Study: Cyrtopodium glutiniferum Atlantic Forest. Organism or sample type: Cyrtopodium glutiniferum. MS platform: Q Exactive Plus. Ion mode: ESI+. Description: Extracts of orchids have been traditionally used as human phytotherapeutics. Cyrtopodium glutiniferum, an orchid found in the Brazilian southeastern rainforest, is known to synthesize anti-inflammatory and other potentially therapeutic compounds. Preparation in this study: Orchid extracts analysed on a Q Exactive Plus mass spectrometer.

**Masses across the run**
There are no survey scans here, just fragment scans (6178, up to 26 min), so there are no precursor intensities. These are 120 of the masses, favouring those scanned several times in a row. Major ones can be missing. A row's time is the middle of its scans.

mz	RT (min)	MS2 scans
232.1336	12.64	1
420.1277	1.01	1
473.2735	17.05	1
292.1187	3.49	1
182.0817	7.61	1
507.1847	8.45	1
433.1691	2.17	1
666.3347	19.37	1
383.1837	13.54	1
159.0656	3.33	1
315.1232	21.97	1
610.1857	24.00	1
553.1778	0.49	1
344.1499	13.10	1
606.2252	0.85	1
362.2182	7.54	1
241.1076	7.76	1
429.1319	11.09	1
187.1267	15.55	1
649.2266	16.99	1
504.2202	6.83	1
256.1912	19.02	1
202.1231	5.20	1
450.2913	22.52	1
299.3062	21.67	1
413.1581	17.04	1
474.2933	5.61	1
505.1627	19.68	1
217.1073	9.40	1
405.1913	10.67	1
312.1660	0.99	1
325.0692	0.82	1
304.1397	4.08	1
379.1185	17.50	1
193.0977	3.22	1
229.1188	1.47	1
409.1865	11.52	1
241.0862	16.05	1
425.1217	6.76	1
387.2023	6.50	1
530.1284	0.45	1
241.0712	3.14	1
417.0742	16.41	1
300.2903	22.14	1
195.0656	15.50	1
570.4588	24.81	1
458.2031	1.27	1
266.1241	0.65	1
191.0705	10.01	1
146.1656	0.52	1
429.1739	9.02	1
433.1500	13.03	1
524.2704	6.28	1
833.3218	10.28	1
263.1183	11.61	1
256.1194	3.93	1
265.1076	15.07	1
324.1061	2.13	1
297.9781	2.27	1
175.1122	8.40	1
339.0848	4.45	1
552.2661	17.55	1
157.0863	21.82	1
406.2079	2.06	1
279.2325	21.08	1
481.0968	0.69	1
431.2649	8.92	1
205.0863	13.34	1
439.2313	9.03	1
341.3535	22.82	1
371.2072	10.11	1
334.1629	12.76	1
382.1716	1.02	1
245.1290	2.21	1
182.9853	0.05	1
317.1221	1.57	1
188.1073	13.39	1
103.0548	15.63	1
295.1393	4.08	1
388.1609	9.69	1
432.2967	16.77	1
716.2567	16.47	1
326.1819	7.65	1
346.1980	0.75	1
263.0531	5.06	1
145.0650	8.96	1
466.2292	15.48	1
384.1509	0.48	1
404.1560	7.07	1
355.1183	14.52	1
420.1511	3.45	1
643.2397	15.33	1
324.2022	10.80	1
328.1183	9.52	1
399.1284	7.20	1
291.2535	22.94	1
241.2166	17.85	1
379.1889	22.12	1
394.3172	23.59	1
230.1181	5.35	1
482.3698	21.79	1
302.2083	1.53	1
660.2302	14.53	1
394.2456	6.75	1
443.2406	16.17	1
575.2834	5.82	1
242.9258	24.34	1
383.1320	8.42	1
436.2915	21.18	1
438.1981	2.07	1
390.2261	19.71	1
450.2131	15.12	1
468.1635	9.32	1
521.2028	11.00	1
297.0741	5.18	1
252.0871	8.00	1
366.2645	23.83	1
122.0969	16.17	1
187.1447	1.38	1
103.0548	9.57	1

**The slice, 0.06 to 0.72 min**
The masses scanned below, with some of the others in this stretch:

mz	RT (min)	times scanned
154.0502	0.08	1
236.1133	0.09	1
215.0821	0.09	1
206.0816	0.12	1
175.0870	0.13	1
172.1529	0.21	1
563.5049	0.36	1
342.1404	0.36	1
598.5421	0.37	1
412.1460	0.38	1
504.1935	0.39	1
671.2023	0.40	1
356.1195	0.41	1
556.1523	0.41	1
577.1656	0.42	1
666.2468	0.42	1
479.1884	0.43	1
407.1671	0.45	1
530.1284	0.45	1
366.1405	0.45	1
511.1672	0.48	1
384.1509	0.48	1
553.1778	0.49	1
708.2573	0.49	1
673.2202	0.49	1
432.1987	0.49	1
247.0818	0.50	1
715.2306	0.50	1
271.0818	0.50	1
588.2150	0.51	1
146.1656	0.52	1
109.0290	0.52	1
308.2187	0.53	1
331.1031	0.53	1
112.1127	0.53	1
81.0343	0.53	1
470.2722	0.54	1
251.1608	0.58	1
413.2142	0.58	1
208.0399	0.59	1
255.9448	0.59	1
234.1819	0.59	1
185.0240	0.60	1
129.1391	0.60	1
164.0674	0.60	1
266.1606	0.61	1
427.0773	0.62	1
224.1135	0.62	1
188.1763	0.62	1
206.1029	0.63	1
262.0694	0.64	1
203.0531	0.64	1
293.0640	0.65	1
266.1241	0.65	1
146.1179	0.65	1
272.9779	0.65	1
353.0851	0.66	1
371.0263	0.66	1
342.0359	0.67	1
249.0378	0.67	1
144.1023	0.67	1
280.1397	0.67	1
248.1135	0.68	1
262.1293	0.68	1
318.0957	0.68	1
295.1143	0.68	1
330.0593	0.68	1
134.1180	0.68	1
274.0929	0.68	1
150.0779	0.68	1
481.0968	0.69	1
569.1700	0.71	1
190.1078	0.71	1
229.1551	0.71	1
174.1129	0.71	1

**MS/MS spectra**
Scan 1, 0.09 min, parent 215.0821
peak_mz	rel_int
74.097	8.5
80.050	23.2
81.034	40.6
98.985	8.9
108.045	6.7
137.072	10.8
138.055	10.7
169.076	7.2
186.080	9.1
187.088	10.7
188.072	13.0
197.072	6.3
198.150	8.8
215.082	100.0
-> Composition C12H11N2O2+; not identified further.
Assigned peaks: 80.050 C5H6N+; 81.034 C5H5O+; 108.045 C6H6NO+; 138.055 C7H8NO2+ loss of C5H3N; 169.076 C11H9N2+ loss of CH2O2; 186.080 C11H10N2O+•; 187.088 C11H11N2O+ loss of CO; 188.072 C11H10NO2+ loss of HCN; 197.072 C12H9N2O+ loss of H2O; 215.082 C12H11N2O2+ precursor

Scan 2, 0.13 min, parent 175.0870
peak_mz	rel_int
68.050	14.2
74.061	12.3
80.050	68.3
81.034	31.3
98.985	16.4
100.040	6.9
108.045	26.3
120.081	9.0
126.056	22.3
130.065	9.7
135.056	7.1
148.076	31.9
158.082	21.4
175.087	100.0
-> Composition C10H11N2O+; not identified further.
Assigned peaks: 68.050 C4H6N+; 80.050 C5H6N+ loss of C5H5NO; 81.034 C5H5O+ loss of C5H6N2; 108.045 C6H6NO+ loss of C4H5N; 120.081 C8H10N+ loss of C2HNO; 130.065 C9H8N+ loss of CH3NO; 135.056 C7H7N2O+ loss of C3H4; 148.076 C9H10NO+ loss of HCN; 175.087 C10H11N2O+ precursor

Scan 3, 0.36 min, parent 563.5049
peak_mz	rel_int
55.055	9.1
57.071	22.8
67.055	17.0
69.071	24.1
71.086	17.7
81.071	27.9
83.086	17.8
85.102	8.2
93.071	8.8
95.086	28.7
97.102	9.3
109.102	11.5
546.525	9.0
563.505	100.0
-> Composition C36H67O4+; not identified further. Class: Glycerolipids.
Assigned peaks: 55.055 C4H7+; 57.071 C4H9+; 67.055 C5H7+; 69.071 C5H9+; 71.086 C5H11+; 81.071 C6H9+; 83.086 C6H11+; 85.102 C6H13+; 93.071 C7H9+; 95.086 C7H11+; 97.102 C7H13+; 109.102 C8H13+; 563.505 C36H67O4+ precursor

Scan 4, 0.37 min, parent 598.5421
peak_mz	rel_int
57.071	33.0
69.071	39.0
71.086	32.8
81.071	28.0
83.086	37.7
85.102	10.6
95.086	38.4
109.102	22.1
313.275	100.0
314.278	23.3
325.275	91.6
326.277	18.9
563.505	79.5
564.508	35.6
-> DG 16:0_17:1, C36H68O5, [M+NH4]+; diacylglycerol by its class-specific fragments. Chain lengths come from the fragments; sn-positions and double-bond positions are open.
Assigned peaks: 57.071 C4H9+; 69.071 C5H9+; 71.086 C5H11+; 81.071 C6H9+; 83.086 C6H11+; 85.102 C6H13+; 95.086 C7H11+; 109.102 C8H13+; 313.275 C19H37O3+; 325.275 C20H37O3+; 563.505 C36H67O4+ loss of H2O + NH3

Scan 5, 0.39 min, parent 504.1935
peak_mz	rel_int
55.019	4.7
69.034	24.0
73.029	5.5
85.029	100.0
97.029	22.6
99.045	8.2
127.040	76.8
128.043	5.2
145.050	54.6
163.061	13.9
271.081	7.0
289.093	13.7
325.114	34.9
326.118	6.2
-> Ion C18H34NO15+, likely [M+NH4]+ of C18H30O15; structure open. Class: Organooxygen compounds.
Assigned peaks: 55.019 C3H3O+; 69.034 C4H5O+; 73.029 C3H5O2+; 85.029 C4H5O2+; 97.029 C5H5O2+; 99.045 C5H7O2+; 127.040 C6H7O3+; 145.050 C6H9O4+; 163.061 C6H11O5+; 325.114 C12H21O10+

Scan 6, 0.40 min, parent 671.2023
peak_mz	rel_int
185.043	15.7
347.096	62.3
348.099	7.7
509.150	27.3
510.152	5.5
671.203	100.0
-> Composition C24H40NaO20+; not identified further.
Assigned peaks: 185.043 C6H10NaO5+; 347.096 C12H20NaO10+; 509.150 C18H30NaO15+; 671.203 C24H40NaO20+ precursor

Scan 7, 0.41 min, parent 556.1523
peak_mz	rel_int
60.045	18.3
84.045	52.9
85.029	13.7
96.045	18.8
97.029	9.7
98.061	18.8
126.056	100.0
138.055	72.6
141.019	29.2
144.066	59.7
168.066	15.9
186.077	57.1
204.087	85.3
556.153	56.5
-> Composition C20H30NO17+; not identified further. Class: Organooxygen compounds.
Assigned peaks: 60.045 C2H6NO+; 84.045 C4H6NO+; 85.029 C4H5O2+; 96.045 C5H6NO+; 97.029 C5H5O2+; 98.061 C5H8NO+; 126.056 C6H8NO2+; 138.055 C7H8NO2+; 141.019 C6H5O4+; 144.066 C6H10NO3+; 168.066 C8H10NO3+; 186.077 C8H12NO4+; 204.087 C8H14NO5+; 556.153 C20H30NO17+ precursor

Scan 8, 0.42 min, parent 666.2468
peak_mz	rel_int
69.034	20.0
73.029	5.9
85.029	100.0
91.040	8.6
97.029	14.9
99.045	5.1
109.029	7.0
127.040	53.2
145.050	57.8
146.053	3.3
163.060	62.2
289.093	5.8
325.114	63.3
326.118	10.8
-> Composition C24H44NO20+; not identified further. Class: Organooxygen compounds.
Assigned peaks: 69.034 C4H5O+; 73.029 C3H5O2+; 85.029 C4H5O2+; 91.040 C3H7O3+; 97.029 C5H5O2+; 99.045 C5H7O2+; 109.029 C6H5O2+; 127.040 C6H7O3+; 145.050 C6H9O4+; 163.060 C6H11O5+; 289.093 C12H17O8+; 325.114 C12H21O10+

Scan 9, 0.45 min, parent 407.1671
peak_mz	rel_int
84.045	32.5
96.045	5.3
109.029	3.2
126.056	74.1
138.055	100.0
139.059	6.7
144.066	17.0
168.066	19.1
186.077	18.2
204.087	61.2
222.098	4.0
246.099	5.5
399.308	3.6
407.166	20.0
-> Composition C16H27N2O10+; not identified further. Class: Organooxygen compounds.
Assigned peaks: 84.045 C4H6NO+; 96.045 C5H6NO+; 126.056 C6H8NO2+; 138.055 C7H8NO2+; 144.066 C6H10NO3+; 168.066 C8H10NO3+; 186.077 C8H12NO4+; 204.087 C8H14NO5+; 246.099 C10H16NO6+; 407.166 C16H27N2O10+ precursor

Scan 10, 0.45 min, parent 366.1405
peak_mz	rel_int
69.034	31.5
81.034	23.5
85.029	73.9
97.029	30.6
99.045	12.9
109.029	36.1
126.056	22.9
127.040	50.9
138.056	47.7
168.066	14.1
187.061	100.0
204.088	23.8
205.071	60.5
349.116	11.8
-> Composition C14H24NO10+; not identified further.
Assigned peaks: 69.034 C4H5O+; 81.034 C5H5O+; 85.029 C4H5O2+; 97.029 C5H5O2+; 99.045 C5H7O2+; 109.029 C6H5O2+; 126.056 C6H8NO2+; 127.040 C6H7O3+; 138.056 C7H8NO2+; 168.066 C8H10NO3+; 187.061 C8H11O5+; 204.088 C8H14NO5+; 205.071 C8H13O6+

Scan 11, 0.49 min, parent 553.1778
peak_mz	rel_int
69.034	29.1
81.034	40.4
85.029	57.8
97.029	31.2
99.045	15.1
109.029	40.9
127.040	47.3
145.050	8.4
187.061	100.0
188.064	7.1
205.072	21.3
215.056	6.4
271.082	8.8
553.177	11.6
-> Composition C22H33O16+; not identified further.
Assigned peaks: 69.034 C4H5O+; 81.034 C5H5O+; 85.029 C4H5O2+; 97.029 C5H5O2+; 99.045 C5H7O2+; 109.029 C6H5O2+; 127.040 C6H7O3+; 145.050 C6H9O4+; 187.061 C8H11O5+; 205.072 C8H13O6+; 215.056 C9H11O6+; 271.082 C12H15O7+; 553.177 C22H33O16+ precursor

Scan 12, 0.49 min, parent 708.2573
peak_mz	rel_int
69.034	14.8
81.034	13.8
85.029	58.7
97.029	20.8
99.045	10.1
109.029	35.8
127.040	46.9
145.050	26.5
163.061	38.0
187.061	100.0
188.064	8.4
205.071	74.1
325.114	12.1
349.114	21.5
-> Ion C26H46NO21+, likely [M+NH4]+ of C26H42O21; structure open. Class: Organooxygen compounds.
Assigned peaks: 69.034 C4H5O+; 81.034 C5H5O+; 85.029 C4H5O2+; 97.029 C5H5O2+; 99.045 C5H7O2+; 109.029 C6H5O2+; 127.040 C6H7O3+; 145.050 C6H9O4+; 163.061 C6H11O5+; 187.061 C8H11O5+; 205.071 C8H13O6+; 325.114 C12H21O10+; 349.114 C14H21O10+

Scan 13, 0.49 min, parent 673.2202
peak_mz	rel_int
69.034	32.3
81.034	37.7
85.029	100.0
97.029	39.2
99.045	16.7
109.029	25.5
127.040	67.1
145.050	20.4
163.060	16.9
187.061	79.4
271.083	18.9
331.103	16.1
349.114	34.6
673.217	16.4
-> Appears at about the same time as scan 12, and the two masses fit one molecule, C26H42O21, as [M+NH4]+ there and [M+H-H2O]+ here. The ion is then C26H41O20+.
Assigned peaks: 69.034 C4H5O+; 81.034 C5H5O+; 85.029 C4H5O2+; 97.029 C5H5O2+; 99.045 C5H7O2+; 109.029 C6H5O2+; 127.040 C6H7O3+; 145.050 C6H9O4+; 163.060 C6H11O5+; 187.061 C8H11O5+; 271.083 C12H15O7+; 331.103 C14H19O9+; 349.114 C14H21O10+; 673.217 C26H41O20+ precursor

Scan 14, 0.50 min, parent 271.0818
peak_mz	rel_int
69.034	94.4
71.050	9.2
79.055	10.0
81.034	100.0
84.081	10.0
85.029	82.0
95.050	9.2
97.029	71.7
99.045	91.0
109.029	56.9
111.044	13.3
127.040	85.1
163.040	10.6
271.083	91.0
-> Composition C12H15O7+; not identified further.
Assigned peaks: 69.034 C4H5O+; 71.050 C4H7O+; 79.055 C6H7+; 81.034 C5H5O+; 85.029 C4H5O2+; 95.050 C6H7O+; 97.029 C5H5O2+; 99.045 C5H7O2+; 109.029 C6H5O2+; 111.044 C6H7O2+; 127.040 C6H7O3+; 163.040 C9H7O3+; 271.083 C12H15O7+ precursor

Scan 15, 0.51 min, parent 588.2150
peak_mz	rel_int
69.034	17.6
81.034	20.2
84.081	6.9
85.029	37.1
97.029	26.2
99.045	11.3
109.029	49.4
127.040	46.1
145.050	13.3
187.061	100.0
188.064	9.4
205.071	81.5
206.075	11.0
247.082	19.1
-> Ion C22H38NO17+, likely [M+NH4]+ of C22H34O17; structure open.
Assigned peaks: 69.034 C4H5O+; 81.034 C5H5O+; 85.029 C4H5O2+; 97.029 C5H5O2+; 99.045 C5H7O2+; 109.029 C6H5O2+; 127.040 C6H7O3+; 145.050 C6H9O4+; 187.061 C8H11O5+; 205.071 C8H13O6+; 247.082 C10H15O7+

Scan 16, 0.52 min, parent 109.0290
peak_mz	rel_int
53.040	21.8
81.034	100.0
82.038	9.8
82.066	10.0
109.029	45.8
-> Composition C6H5O2+; not identified further.
Candidates, with the chance of each: 5-Hydroxymethyl-2-furancarboxaldehyde, O=Cc1ccc(CO)o1 as [M+H-H2O]+, p=0.07; 1,4-benzoquinone, O=C1C=CC(=O)C=C1 as [M+H]+, p=0.06; O=CC1=CC=C1C=O as [M+H]+ (in silico), p=0.03; something else, p=0.84
Assigned peaks: 53.040 C4H5+ loss of C2O2; 81.034 C5H5O+ loss of CO; 109.029 C6H5O2+ precursor

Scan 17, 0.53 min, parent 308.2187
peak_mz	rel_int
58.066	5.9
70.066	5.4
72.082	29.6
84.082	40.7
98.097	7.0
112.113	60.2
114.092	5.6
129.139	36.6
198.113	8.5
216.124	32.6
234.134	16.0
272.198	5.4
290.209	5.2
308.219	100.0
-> Ion C13H30N3O5+, likely [M+H]+ of C13H29N3O5; structure open. Class: Organooxygen compounds.
Assigned peaks: 58.066 C3H8N+; 70.066 C4H8N+; 72.082 C4H10N+; 84.082 C5H10N+; 98.097 C6H12N+; 112.113 C7H14N+; 114.092 C6H12NO+; 129.139 C7H17N2+; 198.113 C10H16NO3+; 216.124 C10H18NO4+; 234.134 C10H20NO5+ loss of C3H10N2; 272.198 C13H26N3O3+ loss of 2 H2O; 290.209 C13H28N3O4+ loss of H2O; 308.219 C13H30N3O5+ precursor

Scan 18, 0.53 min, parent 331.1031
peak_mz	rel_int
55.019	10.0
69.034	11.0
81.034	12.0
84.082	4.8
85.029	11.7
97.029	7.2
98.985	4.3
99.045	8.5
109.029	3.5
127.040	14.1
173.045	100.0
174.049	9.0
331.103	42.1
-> Tentative composition C14H19O9+.
Assigned peaks: 55.019 C3H3O+; 69.034 C4H5O+; 81.034 C5H5O+; 85.029 C4H5O2+; 97.029 C5H5O2+; 99.045 C5H7O2+; 127.040 C6H7O3+; 173.045 C7H9O5+; 331.103 C14H19O9+ precursor

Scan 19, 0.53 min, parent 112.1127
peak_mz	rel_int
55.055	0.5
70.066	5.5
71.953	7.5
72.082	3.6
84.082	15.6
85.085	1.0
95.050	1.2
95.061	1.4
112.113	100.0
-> Composition C7H14N+; not identified further. May be an in-source fragment.
Assigned peaks: 70.066 C4H8N+ loss of C3H6; 72.082 C4H10N+ loss of C3H4; 84.082 C5H10N+ loss of C2H4; 112.113 C7H14N+ precursor

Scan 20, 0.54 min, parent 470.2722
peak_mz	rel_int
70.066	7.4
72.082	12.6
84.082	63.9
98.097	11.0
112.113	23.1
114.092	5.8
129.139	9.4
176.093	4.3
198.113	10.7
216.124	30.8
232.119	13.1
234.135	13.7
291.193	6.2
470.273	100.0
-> Ion C19H40N3O10+, likely [M+H]+ of C19H39N3O10; structure open. Class: Organooxygen compounds.
Candidates for C19H39N3O10 [M+H]+, with the chance of each: O=C(CNCCCCNCCCNCC(=O)C(O)C(O)C(O)CO)C(O)C(O)C(O)CO, p=0.11; NCCCNCCCCNCC(=O)C(O)C(OC1OC(CO)C(O)C(O)C1O)C(O)CO (in silico), p=0.03; something else, p=0.86
Assigned peaks: 70.066 C4H8N+; 72.082 C4H10N+; 84.082 C5H10N+; 98.097 C6H12N+; 112.113 C7H14N+; 114.092 C6H12NO+; 129.139 C7H17N2+; 176.093 C7H14NO4+; 198.113 C10H16NO3+; 216.124 C10H18NO4+; 232.119 C10H18NO5+; 234.135 C10H20NO5+; 291.193 C13H27N2O5+; 470.273 C19H40N3O10+ precursor

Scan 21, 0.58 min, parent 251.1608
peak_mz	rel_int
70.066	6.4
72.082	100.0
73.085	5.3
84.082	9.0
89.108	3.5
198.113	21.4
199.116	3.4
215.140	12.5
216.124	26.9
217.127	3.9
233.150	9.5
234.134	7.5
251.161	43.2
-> Ion C10H23N2O5+, likely [M+H]+ of C10H22N2O5; structure open. Class: Organooxygen compounds.
Candidates for C10H22N2O5 [M+H]+, with the chance of each: NCCCCNCC(=O)C(O)C(O)C(O)CO (in silico), p=0.05; NCCCCNC1C(O)OC(CO)C(O)C1O (in silico), p=0.04; NCCCCNCC1(O)OC(CO)C(O)C1O (in silico), p=0.04; NCCCCNC(C=O)C(O)C(O)C(O)CO (in silico), p=0.03; something else, p=0.84
Assigned peaks: 70.066 C4H8N+; 72.082 C4H10N+; 84.082 C5H10N+; 198.113 C10H16NO3+ loss of 2 H2O + NH3; 215.140 C10H19N2O3+ loss of 2 H2O; 216.124 C10H18NO4+ loss of H2O + NH3; 233.150 C10H21N2O4+ loss of H2O; 234.134 C10H20NO5+ loss of NH3; 251.161 C10H23N2O5+ precursor

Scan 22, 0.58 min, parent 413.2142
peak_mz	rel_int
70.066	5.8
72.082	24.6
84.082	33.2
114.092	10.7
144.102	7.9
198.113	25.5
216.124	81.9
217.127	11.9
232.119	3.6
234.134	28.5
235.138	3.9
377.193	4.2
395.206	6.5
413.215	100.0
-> Ion C16H33N2O10+, likely [M+H]+ of C16H32N2O10; structure open. Class: Organooxygen compounds.
Assigned peaks: 70.066 C4H8N+; 72.082 C4H10N+; 84.082 C5H10N+; 114.092 C6H12NO+; 144.102 C7H14NO2+; 198.113 C10H16NO3+; 216.124 C10H18NO4+; 232.119 C10H18NO5+; 234.134 C10H20NO5+; 395.206 C16H31N2O9+ loss of H2O; 413.215 C16H33N2O10+ precursor

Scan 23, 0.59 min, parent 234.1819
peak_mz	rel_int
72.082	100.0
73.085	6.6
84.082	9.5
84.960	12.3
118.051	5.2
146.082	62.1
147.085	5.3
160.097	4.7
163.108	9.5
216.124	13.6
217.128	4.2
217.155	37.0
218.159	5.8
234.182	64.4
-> Ion C10H24N3O3+, likely [M+H]+ of C10H23N3O3; structure open.
Candidates for C10H23N3O3 [M+H]+, with the chance of each: NCCCCNCCCNC(=O)C(O)CO (in silico), p=0.17; NCCCNCCCCNC(=O)C(O)CO (in silico), p=0.05; something else, p=0.78
Assigned peaks: 72.082 C4H10N+; 84.082 C5H10N+; 118.051 C4H8NO3+; 146.082 C6H12NO3+ loss of C4H12N2; 160.097 C7H14NO3+ loss of C3H10N2; 163.108 C6H15N2O3+ loss of C4H9N; 217.155 C10H21N2O3+ loss of NH3; 234.182 C10H24N3O3+ precursor

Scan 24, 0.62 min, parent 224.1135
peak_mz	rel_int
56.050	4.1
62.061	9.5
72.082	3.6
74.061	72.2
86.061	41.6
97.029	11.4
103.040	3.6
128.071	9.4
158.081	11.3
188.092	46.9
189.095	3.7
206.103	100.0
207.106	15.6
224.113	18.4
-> Ion C8H18NO6+, likely [M+H]+ of C8H17NO6; structure open. Class: Organooxygen compounds.
Candidates for C8H17NO6 [M+H]+, with the chance of each: O=CC(NCCO)C(O)C(O)C(O)CO (in silico), p=0.12; 3-(2-hydroxyethylamino)-6-(hydroxymethyl)oxane-2,4,5-triol, OCCNC1C(O)OC(CO)C(O)C1O, p=0.07; OCCNCC1OC(O)(CO)C(O)C1O, p=0.04; something else, p=0.77
Assigned peaks: 56.050 C3H6N+; 62.061 C2H8NO+; 74.061 C3H8NO+; 86.061 C4H8NO+; 97.029 C5H5O2+; 128.071 C6H10NO2+; 158.081 C7H12NO3+; 188.092 C8H14NO4+ loss of 2 H2O; 206.103 C8H16NO5+ loss of H2O; 224.113 C8H18NO6+ precursor

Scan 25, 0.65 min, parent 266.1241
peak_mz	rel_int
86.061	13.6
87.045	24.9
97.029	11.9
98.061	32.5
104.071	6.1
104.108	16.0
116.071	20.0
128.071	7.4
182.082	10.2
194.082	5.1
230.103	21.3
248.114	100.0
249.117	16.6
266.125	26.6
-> Composition C10H20NO7+; not identified further. Class: Carboxylic acids and derivatives.
Assigned peaks: 86.061 C4H8NO+; 87.045 C4H7O2+; 97.029 C5H5O2+; 98.061 C5H8NO+; 104.071 C4H10NO2+; 104.108 C5H14NO+; 116.071 C5H10NO2+; 128.071 C6H10NO2+; 182.082 C9H12NO3+; 194.082 C10H12NO3+; 230.103 C10H16NO5+ loss of 2 H2O; 248.114 C10H18NO6+ loss of H2O; 266.125 C10H20NO7+ precursor

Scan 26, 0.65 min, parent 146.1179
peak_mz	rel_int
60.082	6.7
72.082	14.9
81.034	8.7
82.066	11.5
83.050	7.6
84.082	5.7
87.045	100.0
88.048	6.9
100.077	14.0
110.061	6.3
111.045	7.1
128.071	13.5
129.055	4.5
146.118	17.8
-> Composition C7H16NO2+; not identified further.
Assigned peaks: 60.082 C3H10N+ loss of C4H6O2; 72.082 C4H10N+ loss of C3H6O2; 82.066 C5H8N+; 83.050 C5H7O+; 84.082 C5H10N+ loss of C2H6O2; 87.045 C4H7O2+ loss of C3H9N; 100.077 C5H10NO+ loss of C2H6O; 146.118 C7H16NO2+ precursor

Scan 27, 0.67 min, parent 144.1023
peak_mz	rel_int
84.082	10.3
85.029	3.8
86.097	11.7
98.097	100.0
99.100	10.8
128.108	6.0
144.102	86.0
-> Composition C7H14NO2+; not identified further. May be an in-source fragment.
Assigned peaks: 84.082 C5H10N+ loss of C2H4O2; 86.097 C5H12N+ loss of C2H2O2; 98.097 C6H12N+ loss of CH2O2; 144.102 C7H14NO2+ precursor

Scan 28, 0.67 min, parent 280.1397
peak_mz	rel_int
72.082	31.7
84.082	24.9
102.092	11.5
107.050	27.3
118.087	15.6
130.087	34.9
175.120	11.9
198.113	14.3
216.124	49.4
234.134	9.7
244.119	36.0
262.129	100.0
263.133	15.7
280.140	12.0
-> Ion C11H22NO7+, likely [M+H]+ of C11H21NO7; structure open. Class: Carboxylic acids and derivatives.
Candidates for C11H21NO7 [M+H]+, with the chance of each: N-(1-Deoxy-1-fructosyl)valine, CC(C)C(NCC1(O)OC(CO)C(O)C1O)C(=O)O, p=0.15; CC(C)C(NCC(=O)C(O)C(O)C(O)CO)C(=O)O, p=0.08; N-(1-deoxy-fructopyranos-1-yl)-valine betaine, CC(C)C(NCC1(O)OCC(O)C(O)C1O)C(=O)O, p=0.07; something else, p=0.70
Assigned peaks: 72.082 C4H10N+; 84.082 C5H10N+; 102.092 C5H12NO+; 107.050 C7H7O+; 118.087 C5H12NO2+; 130.087 C6H12NO2+; 198.113 C10H16NO3+; 216.124 C10H18NO4+ loss of CH2O2 + H2O; 234.134 C10H20NO5+ loss of CH2O2; 244.119 C11H18NO5+ loss of 2 H2O; 262.129 C11H20NO6+ loss of H2O; 280.140 C11H22NO7+ precursor

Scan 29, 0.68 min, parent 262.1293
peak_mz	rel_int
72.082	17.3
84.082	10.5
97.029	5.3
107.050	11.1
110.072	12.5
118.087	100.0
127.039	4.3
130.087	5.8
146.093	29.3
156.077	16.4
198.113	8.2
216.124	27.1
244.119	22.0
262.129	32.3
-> Comes out with scan 28, and together they fit one molecule, C11H21NO7, as [M+H]+ there and [M+H-H2O]+ here. So this ion is probably C11H20NO6+.
Assigned peaks: 72.082 C4H10N+; 84.082 C5H10N+; 97.029 C5H5O2+; 107.050 C7H7O+; 118.087 C5H12NO2+; 127.039 C6H7O3+; 130.087 C6H12NO2+; 198.113 C10H16NO3+ loss of CH2O2 + H2O; 216.124 C10H18NO4+ loss of CH2O2; 244.119 C11H18NO5+ loss of H2O; 262.129 C11H20NO6+ precursor

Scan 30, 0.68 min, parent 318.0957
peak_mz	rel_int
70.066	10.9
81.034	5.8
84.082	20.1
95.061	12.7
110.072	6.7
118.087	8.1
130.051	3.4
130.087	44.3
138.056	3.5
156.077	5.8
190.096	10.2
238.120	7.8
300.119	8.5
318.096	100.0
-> Elutes with scan 28, and the two masses fit one molecule, C11H21NO7, as [M+H]+ there and [M+K]+ here. The ion is then C11H21KNO7+.
Assigned peaks: 70.066 C4H8N+; 81.034 C5H5O+; 84.082 C5H10N+; 118.087 C5H12NO2+; 130.051 C5H8NO3+; 130.087 C6H12NO2+; 138.056 C7H8NO2+; 318.096 C11H21KNO7+ precursor

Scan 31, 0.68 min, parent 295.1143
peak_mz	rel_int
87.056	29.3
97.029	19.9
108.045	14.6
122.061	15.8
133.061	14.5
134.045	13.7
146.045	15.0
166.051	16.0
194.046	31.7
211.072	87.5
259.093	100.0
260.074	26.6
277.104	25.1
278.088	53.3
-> Ion C10H19N2O8+, likely [M+H]+ of C10H18N2O8; structure open.
Candidates for C10H18N2O8 [M+H]+, with the chance of each: Fructose-asparagine, NC(=O)CC(NCC(=O)C(O)C(O)C(O)CO)C(=O)O, p=0.19; NC(=O)CC(NC(C=O)C(O)C(O)C(O)CO)C(=O)O (in silico), p=0.03; something else, p=0.78
Assigned peaks: 87.056 C3H7N2O+; 97.029 C5H5O2+; 108.045 C6H6NO+; 122.061 C7H8NO+; 133.061 C4H9N2O3+; 134.045 C4H8NO4+; 146.045 C5H8NO4+; 166.051 C8H8NO3+; 194.046 C9H8NO4+; 211.072 C9H11N2O4+; 259.093 C10H15N2O6+ loss of 2 H2O; 277.104 C10H17N2O7+ loss of H2O; 278.088 C10H16NO8+ loss of NH3

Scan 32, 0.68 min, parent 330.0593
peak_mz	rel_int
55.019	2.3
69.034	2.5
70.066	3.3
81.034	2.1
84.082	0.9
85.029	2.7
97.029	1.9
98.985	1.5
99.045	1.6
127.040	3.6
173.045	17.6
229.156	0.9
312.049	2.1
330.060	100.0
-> Composition C11H17KNO8+; not identified further. Another ion of the same compound would help confirm this.
Assigned peaks: 55.019 C3H3O+; 69.034 C4H5O+; 70.066 C4H8N+; 81.034 C5H5O+; 84.082 C5H10N+; 85.029 C4H5O2+; 97.029 C5H5O2+; 98.985 C2H4KO2+; 99.045 C5H7O2+; 127.040 C6H7O3+; 173.045 C7H9O5+; 330.060 C11H17KNO8+ precursor

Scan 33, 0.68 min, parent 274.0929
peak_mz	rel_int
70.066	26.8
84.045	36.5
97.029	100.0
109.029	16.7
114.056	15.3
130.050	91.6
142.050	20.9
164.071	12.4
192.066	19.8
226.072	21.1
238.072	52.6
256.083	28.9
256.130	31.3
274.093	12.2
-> Composition C11H16NO7+; not identified further. Class: Carboxylic acids and derivatives.
Candidates for C11H17NO8 [M+H-H2O]+, with the chance of each: N-Fructosyl pyroglutamate, O=C(O)C1CCC(=O)N1CC1(O)OC(CO)C(O)C1O, p=0.12; O=C(O)C1CCC(=O)N1CC1(O)OCC(O)C(O)C1O, p=0.07; O=C(CN1C(=O)CCC1C(=O)O)C(O)C(O)C(O)CO, p=0.04; something else, p=0.77
Assigned peaks: 70.066 C4H8N+; 84.045 C4H6NO+; 97.029 C5H5O2+; 109.029 C6H5O2+; 114.056 C5H8NO2+; 130.050 C5H8NO3+; 142.050 C6H8NO3+; 164.071 C9H10NO2+; 192.066 C10H10NO3+; 226.072 C10H12NO5+ loss of CH4O2; 238.072 C11H12NO5+ loss of 2 H2O; 256.083 C11H14NO6+ loss of H2O; 274.093 C11H16NO7+ precursor

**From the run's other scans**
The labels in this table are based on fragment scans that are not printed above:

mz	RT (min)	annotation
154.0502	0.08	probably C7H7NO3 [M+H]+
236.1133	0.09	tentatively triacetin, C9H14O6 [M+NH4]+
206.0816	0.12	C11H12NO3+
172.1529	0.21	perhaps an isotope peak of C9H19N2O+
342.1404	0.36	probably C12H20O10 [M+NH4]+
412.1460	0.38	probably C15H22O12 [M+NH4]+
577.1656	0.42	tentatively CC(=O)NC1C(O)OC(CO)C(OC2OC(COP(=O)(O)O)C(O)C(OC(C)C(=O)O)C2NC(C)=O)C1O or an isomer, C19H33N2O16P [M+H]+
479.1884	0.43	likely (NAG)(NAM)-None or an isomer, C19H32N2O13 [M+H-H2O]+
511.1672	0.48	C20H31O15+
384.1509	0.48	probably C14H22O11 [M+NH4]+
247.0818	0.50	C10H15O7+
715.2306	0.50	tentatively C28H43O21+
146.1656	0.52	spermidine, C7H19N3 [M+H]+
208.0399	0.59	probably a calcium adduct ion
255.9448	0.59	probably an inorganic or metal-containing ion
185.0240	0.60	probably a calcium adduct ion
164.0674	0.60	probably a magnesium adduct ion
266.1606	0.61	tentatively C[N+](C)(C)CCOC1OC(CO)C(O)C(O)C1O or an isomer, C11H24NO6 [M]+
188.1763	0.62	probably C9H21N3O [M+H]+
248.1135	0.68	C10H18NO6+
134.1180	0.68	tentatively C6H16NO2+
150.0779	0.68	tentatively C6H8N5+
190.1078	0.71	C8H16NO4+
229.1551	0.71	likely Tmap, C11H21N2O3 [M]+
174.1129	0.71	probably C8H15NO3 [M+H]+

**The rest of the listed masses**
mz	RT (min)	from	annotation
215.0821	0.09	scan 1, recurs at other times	C12H11N2O2+ (perhaps background, or a peak's tail)
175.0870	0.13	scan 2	C10H11N2O+
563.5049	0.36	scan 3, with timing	probably [M+H-H2O]+ of the molecule that gives 598.5421 (DG 16:0_17:1)
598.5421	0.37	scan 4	DG 16:0_17:1, C36H68O5 [M+NH4]+
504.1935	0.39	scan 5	probably C18H30O15 [M+NH4]+
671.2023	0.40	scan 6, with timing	probably [2M+Na]+ of the molecule that gives 342.1404 (C12H20O10)
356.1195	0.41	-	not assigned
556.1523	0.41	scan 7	C20H30NO17+
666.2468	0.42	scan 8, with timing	probably [2M+NH4]+ of the molecule that gives 342.1404 (C12H20O10)
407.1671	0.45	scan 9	C16H27N2O10+
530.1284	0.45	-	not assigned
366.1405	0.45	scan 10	C14H24NO10+
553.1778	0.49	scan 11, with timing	probably [M+H-H2O]+ of the molecule that gives 588.2150 (C22H34O17)
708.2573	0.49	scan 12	probably C26H42O21 [M+NH4]+
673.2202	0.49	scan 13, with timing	probably [M+H-H2O]+ of the molecule that gives 708.2573 (C26H42O21)
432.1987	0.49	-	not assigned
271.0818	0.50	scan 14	C12H15O7+
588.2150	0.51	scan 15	probably C22H34O17 [M+NH4]+
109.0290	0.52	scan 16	C6H5O2+
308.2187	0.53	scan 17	probably C13H29N3O5 [M+H]+
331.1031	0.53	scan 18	tentatively C14H19O9+
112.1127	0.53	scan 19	C7H14N+
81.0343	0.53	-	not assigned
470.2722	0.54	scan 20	probably C19H39N3O10 [M+H]+
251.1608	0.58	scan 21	probably C10H22N2O5 [M+H]+
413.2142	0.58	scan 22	probably C16H32N2O10 [M+H]+
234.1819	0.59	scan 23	probably C10H23N3O3 [M+H]+
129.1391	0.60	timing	probably [M+H-NH3]+ of the molecule that gives 146.1656 (spermidine)
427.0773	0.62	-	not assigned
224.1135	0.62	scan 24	probably C8H17NO6 [M+H]+
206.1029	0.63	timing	probably [M+H-H2O]+ of the molecule that gives 224.1135 (C8H17NO6)
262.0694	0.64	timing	probably [M+K]+ of the molecule that gives 224.1135 (C8H17NO6)
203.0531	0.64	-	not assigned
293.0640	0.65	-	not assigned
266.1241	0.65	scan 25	C10H20NO7+
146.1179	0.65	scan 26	C7H16NO2+
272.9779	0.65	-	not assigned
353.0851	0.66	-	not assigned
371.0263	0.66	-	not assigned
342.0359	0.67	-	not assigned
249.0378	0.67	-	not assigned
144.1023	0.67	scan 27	C7H14NO2+
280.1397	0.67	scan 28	probably C11H21NO7 [M+H]+
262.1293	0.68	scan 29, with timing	probably [M+H-H2O]+ of the molecule that gives 280.1397 (C11H21NO7)
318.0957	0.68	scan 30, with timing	probably [M+K]+ of the molecule that gives 280.1397 (C11H21NO7)
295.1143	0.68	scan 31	probably C10H18N2O8 [M+H]+
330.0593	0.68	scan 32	probably C11H17KNO8+
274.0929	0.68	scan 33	C11H16NO7+
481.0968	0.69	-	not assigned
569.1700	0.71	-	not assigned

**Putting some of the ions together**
- At 0.36 min, 3 masses probably come from one molecule, C12H20O10: 342.1404 [M+NH4]+, 671.2023 [2M+Na]+ and 666.2468 [2M+NH4]+.
- At 0.37 min, 2 masses probably come from one molecule, DG 16:0_17:1 (C36H68O5): 598.5421 [M+NH4]+ and 563.5049 [M+H-H2O]+.
- At 0.49 min, 2 masses probably come from one molecule, C26H42O21: 708.2573 [M+NH4]+ and 673.2202 [M+H-H2O]+.
- At 0.51 min, 2 masses probably come from one molecule, C22H34O17: 588.2150 [M+NH4]+ and 553.1778 [M+H-H2O]+.
- At 0.52 min, 2 masses probably come from one molecule, spermidine (C7H19N3): 146.1656 [M+H]+ and 129.1391 [M+H-NH3]+.
- At 0.62 min, 3 masses probably come from one molecule, C8H17NO6: 224.1135 [M+H]+, 262.0694 [M+K]+ and 206.1029 [M+H-H2O]+.
- At 0.67 min, 3 masses probably come from one molecule, C11H21NO7: 280.1397 [M+H]+, 318.0957 [M+K]+ and 262.1293 [M+H-H2O]+.